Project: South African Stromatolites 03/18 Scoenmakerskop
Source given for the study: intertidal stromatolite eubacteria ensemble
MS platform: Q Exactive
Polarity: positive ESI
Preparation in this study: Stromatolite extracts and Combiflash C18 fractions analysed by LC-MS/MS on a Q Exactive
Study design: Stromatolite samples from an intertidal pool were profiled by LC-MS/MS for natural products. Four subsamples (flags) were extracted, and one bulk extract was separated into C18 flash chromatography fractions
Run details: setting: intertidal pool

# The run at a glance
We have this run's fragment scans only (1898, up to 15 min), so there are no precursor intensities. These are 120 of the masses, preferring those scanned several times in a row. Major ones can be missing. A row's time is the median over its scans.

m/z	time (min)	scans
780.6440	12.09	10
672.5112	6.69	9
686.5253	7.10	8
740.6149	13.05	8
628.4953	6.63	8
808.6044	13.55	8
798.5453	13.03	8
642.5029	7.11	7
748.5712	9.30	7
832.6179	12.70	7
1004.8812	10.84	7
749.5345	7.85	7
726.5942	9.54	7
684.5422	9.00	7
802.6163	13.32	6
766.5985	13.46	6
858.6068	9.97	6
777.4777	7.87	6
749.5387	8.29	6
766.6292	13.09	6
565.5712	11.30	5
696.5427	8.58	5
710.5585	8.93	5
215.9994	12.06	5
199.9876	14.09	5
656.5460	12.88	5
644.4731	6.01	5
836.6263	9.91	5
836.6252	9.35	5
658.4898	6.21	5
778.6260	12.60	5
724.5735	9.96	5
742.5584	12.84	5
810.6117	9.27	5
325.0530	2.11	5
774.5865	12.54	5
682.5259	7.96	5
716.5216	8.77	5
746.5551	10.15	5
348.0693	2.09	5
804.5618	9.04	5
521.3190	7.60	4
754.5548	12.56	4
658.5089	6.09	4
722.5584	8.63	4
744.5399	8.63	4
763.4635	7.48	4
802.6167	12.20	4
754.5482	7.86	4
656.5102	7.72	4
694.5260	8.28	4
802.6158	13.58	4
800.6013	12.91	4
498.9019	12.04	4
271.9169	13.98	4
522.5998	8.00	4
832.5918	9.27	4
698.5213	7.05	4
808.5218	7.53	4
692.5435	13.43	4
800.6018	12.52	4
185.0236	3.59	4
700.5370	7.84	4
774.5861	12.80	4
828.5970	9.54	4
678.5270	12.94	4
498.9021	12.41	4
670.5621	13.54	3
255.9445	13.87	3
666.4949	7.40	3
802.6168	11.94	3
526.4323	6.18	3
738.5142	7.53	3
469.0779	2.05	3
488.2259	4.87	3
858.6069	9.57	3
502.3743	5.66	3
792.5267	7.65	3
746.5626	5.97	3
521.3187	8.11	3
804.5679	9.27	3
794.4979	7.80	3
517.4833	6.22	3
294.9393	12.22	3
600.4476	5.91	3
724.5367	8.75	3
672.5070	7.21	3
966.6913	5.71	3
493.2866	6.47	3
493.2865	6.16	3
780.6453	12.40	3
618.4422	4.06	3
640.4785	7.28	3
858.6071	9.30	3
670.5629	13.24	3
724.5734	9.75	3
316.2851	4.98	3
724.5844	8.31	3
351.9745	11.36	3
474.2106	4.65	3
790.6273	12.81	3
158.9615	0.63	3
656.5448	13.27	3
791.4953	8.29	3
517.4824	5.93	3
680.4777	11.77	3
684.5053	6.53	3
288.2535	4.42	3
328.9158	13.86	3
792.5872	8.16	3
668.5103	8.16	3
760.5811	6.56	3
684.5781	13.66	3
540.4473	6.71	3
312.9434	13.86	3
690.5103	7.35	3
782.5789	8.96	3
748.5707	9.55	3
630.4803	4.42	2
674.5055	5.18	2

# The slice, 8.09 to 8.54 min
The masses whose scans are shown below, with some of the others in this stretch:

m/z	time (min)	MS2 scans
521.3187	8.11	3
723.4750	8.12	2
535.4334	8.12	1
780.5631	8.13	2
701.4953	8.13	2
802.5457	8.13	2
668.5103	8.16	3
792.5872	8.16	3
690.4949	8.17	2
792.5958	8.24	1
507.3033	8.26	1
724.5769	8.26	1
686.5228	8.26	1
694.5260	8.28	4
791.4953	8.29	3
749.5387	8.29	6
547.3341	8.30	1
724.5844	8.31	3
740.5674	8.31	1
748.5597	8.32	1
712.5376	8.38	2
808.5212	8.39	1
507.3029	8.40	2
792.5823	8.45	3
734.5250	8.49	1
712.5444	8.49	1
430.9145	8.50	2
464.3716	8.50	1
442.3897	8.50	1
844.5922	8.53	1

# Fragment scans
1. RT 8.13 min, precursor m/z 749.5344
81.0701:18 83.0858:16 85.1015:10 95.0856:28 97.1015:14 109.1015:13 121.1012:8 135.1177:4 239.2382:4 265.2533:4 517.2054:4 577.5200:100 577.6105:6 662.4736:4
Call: C40H78O10P+; most likely C40H77O10P as [M+H]+. No structure assigned. Confidence 0.96. Likely class: Glycerophospholipids.
Peak formulas, by exact mass:
- 577.5200 C37H69O4+
- 265.2533 C18H33O+
- 135.1177 C10H15+
- 121.1012 C9H13+
- 109.1015 C8H13+
- 97.1015 C7H13+
- 95.0856 C7H11+
- 85.1015 C6H13+
- 83.0858 C6H11+
- 81.0701 C6H9+

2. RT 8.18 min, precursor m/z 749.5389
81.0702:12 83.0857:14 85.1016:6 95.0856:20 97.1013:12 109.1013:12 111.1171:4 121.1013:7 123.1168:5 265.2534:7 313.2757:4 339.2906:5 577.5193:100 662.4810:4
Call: By mass alone: 121.1013 C9H13+, 109.1013 C8H13+, 97.1013 C7H13+, 95.0856 C7H11+, 85.1016 C6H13+, 83.0857 C6H11+, 81.0702 C6H9+. No formula scored well. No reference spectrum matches.

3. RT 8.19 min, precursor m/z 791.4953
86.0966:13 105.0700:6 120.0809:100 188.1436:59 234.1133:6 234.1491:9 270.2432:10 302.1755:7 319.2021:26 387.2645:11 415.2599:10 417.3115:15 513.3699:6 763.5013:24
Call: Best ion formula, uncertain: C45H67N4O8+. Confidence 0.61.
Peak formulas, by exact mass:
- 763.5013 C44H67N4O7+ (loss of CO)
- 513.3699 C31H49N2O4+
- 417.3115 C25H41N2O3+
- 415.2599 C24H35N2O4+
- 387.2645 C23H35N2O3+
- 319.2021 C18H27N2O3+
- 302.1755 C18H24NO3+
- 270.2432 C16H32NO2+
- 234.1491 C14H20NO2+
- 234.1133 C13H16NO3+
- 188.1436 C13H18N+
- 120.0809 C8H10N+
- 105.0700 C8H9+
- 86.0966 C5H12N+

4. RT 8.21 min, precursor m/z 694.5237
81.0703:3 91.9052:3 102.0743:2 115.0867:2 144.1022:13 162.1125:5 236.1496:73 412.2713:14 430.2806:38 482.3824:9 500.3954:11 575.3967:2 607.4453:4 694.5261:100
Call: By mass alone: 162.1125 C7H16NO3+, 144.1022 C7H14NO2+. Tentative formulas, best first: C38H73NNaO8+, score 0.47. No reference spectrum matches.

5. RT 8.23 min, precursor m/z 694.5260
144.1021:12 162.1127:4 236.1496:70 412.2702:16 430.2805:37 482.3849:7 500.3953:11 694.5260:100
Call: Tentative formulas, best first: C40H72NO8+, score 0.90. Top candidate: [M+H]+ of C40H71NO8. If C40H72NO8+: peaks explained: 500.3953 C28H54NO6+, 482.3849 C28H52NO5+, 430.2805 C22H40NO7+, 412.2702 C22H38NO6+, 236.1496 C10H22NO5+, 162.1127 C7H16NO3+, 144.1021 C7H14NO2+. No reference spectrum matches.

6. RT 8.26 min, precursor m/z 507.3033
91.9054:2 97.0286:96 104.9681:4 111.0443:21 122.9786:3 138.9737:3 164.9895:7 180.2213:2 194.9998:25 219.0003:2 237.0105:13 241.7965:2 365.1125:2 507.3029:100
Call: By mass alone: 111.0443 C6H7O2+, 97.0286 C5H5O2+. Tentative formulas, best first: C22H43N4O9+, score 0.09. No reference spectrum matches.

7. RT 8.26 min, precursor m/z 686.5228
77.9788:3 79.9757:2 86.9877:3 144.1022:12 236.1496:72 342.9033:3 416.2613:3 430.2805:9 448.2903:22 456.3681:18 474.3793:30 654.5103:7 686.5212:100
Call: By mass alone: 144.1022 C7H14NO2+. Tentative formulas, best first: C38H72NO9+, score 0.21. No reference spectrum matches.

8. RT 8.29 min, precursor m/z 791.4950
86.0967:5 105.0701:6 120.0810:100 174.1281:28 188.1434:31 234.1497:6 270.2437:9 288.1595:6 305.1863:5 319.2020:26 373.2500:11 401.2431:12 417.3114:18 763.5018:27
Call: Best ion formula, uncertain: C45H67N4O8+. Confidence 0.61.
Peak formulas, by exact mass:
- 763.5018 C44H67N4O7+ (loss of CO)
- 417.3114 C25H41N2O3+
- 401.2431 C23H33N2O4+
- 373.2500 C22H33N2O3+
- 319.2020 C18H27N2O3+
- 305.1863 C17H25N2O3+
- 288.1595 C17H22NO3+
- 270.2437 C16H32NO2+
- 234.1497 C14H20NO2+
- 188.1434 C13H18N+
- 174.1281 C12H16N+
- 120.0810 C8H10N+
- 105.0701 C8H9+
- 86.0967 C5H12N+

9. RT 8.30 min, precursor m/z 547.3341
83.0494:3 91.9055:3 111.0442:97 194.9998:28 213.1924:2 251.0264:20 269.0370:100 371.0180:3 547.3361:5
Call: By mass alone: 111.0442 C6H7O2+. Tentative formulas, best first: C35H48O3P+, score 0.31. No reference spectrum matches.

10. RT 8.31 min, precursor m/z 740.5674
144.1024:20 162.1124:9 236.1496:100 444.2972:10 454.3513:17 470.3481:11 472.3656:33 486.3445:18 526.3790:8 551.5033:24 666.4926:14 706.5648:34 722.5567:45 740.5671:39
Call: Formula only (level 4): C42H77NO9, [M+H]+.
Peak formulas, by exact mass:
- 740.5671 precursor
- 722.5567 C42H76NO8+ (loss of H2O)
- 666.4926 C38H68NO8+ (loss of C4H10O)
- 551.5033 C35H67O4+
- 486.3445 C26H48NO7+
- 472.3656 C26H50NO6+
- 470.3481 C26H48NO6+
- 444.2972 C23H42NO7+
- 236.1496 C10H22NO5+
- 162.1124 C7H16NO3+
- 144.1024 C7H14NO2+

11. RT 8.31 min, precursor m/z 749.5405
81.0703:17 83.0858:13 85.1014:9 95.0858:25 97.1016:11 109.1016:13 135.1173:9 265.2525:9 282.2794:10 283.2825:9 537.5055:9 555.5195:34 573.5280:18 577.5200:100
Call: By mass alone: 135.1173 C10H15+, 109.1016 C8H13+, 97.1016 C7H13+, 95.0858 C7H11+, 85.1014 C6H13+, 83.0858 C6H11+, 81.0703 C6H9+. No formula scored well. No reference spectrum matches.

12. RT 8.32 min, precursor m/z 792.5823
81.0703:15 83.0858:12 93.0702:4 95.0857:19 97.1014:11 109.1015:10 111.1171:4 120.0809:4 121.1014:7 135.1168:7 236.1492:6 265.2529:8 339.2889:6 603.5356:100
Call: By mass alone: 135.1168 C10H15+, 121.1014 C9H13+, 109.1015 C8H13+, 97.1014 C7H13+, 95.0857 C7H11+, 83.0858 C6H11+, 81.0703 C6H9+. No formula scored well. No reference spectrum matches.

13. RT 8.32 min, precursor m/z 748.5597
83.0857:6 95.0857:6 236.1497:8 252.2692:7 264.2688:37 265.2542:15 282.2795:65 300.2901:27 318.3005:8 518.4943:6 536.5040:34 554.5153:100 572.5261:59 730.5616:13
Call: C40H78NO11+; most likely C40H77NO11 as [M+H]+. No structure assigned. Confidence 0.96.
Peak formulas, by exact mass:
- 572.5261 C34H70NO5+
- 554.5153 C34H68NO4+
- 536.5040 C34H66NO3+
- 518.4943 C34H64NO2+
- 318.3005 C18H40NO3+
- 300.2901 C18H38NO2+
- 282.2795 C18H36NO+
- 264.2688 C18H34N+
- 252.2692 C17H34N+
- 236.1497 C10H22NO5+
- 95.0857 C7H11+
- 83.0857 C6H11+
Ranked candidates for C40H77NO11 [M+H]+:
- CCCCCCCCCCCCCCC(O)C(=O)NC(COC1OC(C(=O)O)C(O)C(O)C1O)C(O)C(O)CCCCCCCCCCCCCC (in silico) (15%)
- CCCCCCCCCCCCCCC(O)C(=O)NC(COC1OC(C(=O)O)C(O)C(O)C1O)C(O)C(O)CCCCCCCCCCCC(C)C (in silico) (4%)
- not listed (81%)

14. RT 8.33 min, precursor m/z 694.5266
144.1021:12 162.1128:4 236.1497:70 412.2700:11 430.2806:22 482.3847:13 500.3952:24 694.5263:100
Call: Tentative formulas, best first: C40H72NO8+, score 0.86. Top candidate: [M+H]+ of C40H71NO8. If C40H72NO8+: peaks explained: 500.3952 C28H54NO6+, 482.3847 C28H52NO5+, 430.2806 C22H40NO7+, 412.2700 C22H38NO6+, 236.1497 C10H22NO5+, 162.1128 C7H16NO3+, 144.1021 C7H14NO2+. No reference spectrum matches.

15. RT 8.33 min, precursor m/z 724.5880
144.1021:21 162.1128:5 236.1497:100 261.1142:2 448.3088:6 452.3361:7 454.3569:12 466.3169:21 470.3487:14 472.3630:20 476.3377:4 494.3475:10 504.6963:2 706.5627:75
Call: By mass alone: 162.1128 C7H16NO3+, 144.1021 C7H14NO2+. No formula scored well. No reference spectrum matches.

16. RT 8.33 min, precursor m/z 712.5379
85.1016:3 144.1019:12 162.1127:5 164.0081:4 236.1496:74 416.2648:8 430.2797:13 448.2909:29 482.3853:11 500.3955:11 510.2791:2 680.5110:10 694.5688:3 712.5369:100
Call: Precursor loses CH4O to 680.5110. By mass alone: 162.1127 C7H16NO3+, 144.1019 C7H14NO2+. Tentative formulas, best first: C40H74NO9+, score 0.42. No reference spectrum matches.

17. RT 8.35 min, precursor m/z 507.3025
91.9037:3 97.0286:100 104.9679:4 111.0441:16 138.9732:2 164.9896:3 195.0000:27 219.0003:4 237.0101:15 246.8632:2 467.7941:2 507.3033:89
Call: By mass alone: 111.0441 C6H7O2+, 97.0286 C5H5O2+. Tentative formulas, best first: C22H43N4O9+, score 0.15. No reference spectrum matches.

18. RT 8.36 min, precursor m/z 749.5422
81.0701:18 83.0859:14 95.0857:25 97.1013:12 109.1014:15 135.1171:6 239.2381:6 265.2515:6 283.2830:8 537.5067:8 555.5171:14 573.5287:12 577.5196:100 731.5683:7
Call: By mass alone: 135.1171 C10H15+, 109.1014 C8H13+, 97.1013 C7H13+, 95.0857 C7H11+, 83.0859 C6H11+, 81.0701 C6H9+. No formula scored well. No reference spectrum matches.

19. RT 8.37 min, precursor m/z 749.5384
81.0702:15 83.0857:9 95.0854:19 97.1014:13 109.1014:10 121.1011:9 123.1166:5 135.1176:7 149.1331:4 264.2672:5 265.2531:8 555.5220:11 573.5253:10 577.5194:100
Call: By mass alone: 135.1176 C10H15+, 123.1166 C9H15+, 121.1011 C9H13+, 109.1014 C8H13+, 97.1014 C7H13+, 95.0854 C7H11+, 83.0857 C6H11+, 81.0702 C6H9+. No formula scored well. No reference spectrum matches.

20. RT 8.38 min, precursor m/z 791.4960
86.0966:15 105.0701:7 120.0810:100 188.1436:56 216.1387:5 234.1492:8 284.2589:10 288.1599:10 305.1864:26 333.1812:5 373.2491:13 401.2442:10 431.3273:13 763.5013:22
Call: Best ion formula, uncertain: C45H67N4O8+. Confidence 0.58.
Peak formulas, by exact mass:
- 763.5013 C44H67N4O7+ (loss of CO)
- 431.3273 C26H43N2O3+
- 401.2442 C23H33N2O4+
- 373.2491 C22H33N2O3+
- 333.1812 C18H25N2O4+
- 305.1864 C17H25N2O3+
- 288.1599 C17H22NO3+
- 284.2589 C17H34NO2+
- 234.1492 C14H20NO2+
- 216.1387 C14H18NO+
- 188.1436 C13H18N+
- 120.0810 C8H10N+
- 105.0701 C8H9+
- 86.0966 C5H12N+

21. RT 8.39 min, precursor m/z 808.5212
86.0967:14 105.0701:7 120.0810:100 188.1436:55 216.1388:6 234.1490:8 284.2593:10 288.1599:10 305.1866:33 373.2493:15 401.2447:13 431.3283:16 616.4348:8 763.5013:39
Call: Best ion formula, uncertain: C45H70N5O8+. Confidence 0.70.
Peak formulas, by exact mass:
- 763.5013 C44H67N4O7+ (loss of CH3NO)
- 431.3283 C26H43N2O3+
- 401.2447 C23H33N2O4+
- 373.2493 C22H33N2O3+
- 305.1866 C17H25N2O3+
- 288.1599 C17H22NO3+
- 284.2593 C17H34NO2+
- 234.1490 C14H20NO2+
- 216.1388 C14H18NO+
- 188.1436 C13H18N+
- 120.0810 C8H10N+
- 105.0701 C8H9+
- 86.0967 C5H12N+

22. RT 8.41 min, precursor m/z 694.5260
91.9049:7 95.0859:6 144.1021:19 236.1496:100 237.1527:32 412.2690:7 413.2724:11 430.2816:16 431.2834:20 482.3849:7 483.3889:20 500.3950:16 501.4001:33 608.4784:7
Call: By mass alone: 144.1021 C7H14NO2+, 95.0859 C7H11+. No formula scored well. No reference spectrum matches.

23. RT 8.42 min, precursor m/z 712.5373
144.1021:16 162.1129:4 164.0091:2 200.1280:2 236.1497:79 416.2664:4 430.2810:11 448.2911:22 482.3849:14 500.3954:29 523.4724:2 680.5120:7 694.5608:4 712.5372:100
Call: Tentative formulas, best first: C40H74NO9+, score 0.82. Top candidate: [M+H]+ of C40H73NO9. If C40H74NO9+: assigned ions: 680.5120 C39H70NO8+, 500.3954 C28H54NO6+, 482.3849 C28H52NO5+, 448.2911 C22H42NO8+, 430.2810 C22H40NO7+, 416.2664 C21H38NO7+, 236.1497 C10H22NO5+, 162.1129 C7H16NO3+, 144.1021 C7H14NO2+. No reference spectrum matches.

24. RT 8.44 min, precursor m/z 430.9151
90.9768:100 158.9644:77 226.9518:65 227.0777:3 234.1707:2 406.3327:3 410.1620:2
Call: Reads as salt cluster ion. Confidence 0.84.

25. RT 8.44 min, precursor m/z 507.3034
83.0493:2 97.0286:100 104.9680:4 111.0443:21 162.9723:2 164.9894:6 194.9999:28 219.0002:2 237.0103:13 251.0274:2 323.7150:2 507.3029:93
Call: By mass alone: 111.0443 C6H7O2+, 97.0286 C5H5O2+. Tentative formulas, best first: C22H43N4O9+, score 0.11. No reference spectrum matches.

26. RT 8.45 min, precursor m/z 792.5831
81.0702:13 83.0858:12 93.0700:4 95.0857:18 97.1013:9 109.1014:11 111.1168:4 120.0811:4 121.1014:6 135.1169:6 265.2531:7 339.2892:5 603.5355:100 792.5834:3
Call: By mass alone: 135.1169 C10H15+, 121.1014 C9H13+, 109.1014 C8H13+, 97.1013 C7H13+, 95.0857 C7H11+, 83.0858 C6H11+, 81.0702 C6H9+. No formula scored well. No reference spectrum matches.

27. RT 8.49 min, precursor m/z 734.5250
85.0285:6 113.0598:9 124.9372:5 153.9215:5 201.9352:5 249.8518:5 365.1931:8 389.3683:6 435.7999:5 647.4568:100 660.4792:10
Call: By mass alone: 113.0598 C6H9O2+, 85.0285 C4H5O2+. No formula scored well. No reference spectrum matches.

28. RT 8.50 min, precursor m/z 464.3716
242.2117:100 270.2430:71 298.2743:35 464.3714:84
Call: C26H51NNaO4+; most likely C26H51NO4 as [M+Na]+. No structure assigned. This ion alone may not settle the call. Confidence 0.92.
Peak formulas, by exact mass:
- 464.3714 precursor
- 298.2743 C18H36NO2+
- 270.2430 C16H32NO2+
- 242.2117 C14H28NO2+

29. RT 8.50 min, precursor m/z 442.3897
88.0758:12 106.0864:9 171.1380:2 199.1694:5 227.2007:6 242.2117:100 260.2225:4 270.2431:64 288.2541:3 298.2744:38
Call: Comes out with scan 28, and together they fit one molecule, C26H51NO4, as [M+Na]+ there and [M+H]+ here. So this ion is probably C26H52NO4+.
Peak formulas, by exact mass:
- 298.2744 C18H36NO2+
- 270.2431 C16H32NO2+
- 242.2117 C14H28NO2+
- 227.2007 C14H27O2+
- 199.1694 C12H23O2+
- 106.0864 C4H12NO2+
- 88.0758 C4H10NO+

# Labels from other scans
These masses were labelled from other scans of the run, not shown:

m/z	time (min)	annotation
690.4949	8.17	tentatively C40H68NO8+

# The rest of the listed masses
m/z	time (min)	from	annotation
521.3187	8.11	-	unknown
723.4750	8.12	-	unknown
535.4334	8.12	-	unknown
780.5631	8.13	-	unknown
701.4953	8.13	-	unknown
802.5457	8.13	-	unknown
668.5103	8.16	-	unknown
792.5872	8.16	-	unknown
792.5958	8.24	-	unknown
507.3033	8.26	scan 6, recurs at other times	unknown (perhaps background, or a peak's tail)
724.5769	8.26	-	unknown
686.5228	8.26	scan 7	unknown
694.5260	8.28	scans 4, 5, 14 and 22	unknown
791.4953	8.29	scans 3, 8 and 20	tentatively C45H67N4O8+
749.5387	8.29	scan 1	probably C40H77O10P [M+H]+
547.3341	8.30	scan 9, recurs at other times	unknown (perhaps background, or a peak's tail)
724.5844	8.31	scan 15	unknown
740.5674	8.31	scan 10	probably C42H77NO9 [M+H]+
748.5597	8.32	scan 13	probably C40H77NO11 [M+H]+
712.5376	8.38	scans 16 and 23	unknown
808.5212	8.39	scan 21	tentatively C45H70N5O8+
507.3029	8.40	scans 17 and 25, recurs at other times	unknown (perhaps background, or a peak's tail)
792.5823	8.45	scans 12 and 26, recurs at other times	unknown (perhaps background, or a peak's tail)
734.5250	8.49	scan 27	unknown
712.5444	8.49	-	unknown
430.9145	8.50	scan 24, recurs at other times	probably a salt cluster ion (perhaps background, or a peak's tail)
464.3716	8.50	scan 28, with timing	probably [M+Na]+ of the molecule that gives 442.3897 (C26H51NO4)
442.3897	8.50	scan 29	probably C26H51NO4 [M+H]+
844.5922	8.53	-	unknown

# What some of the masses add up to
- At 8.50 min, 2 masses probably come from one molecule, C26H51NO4: 442.3897 [M+H]+ and 464.3716 [M+Na]+.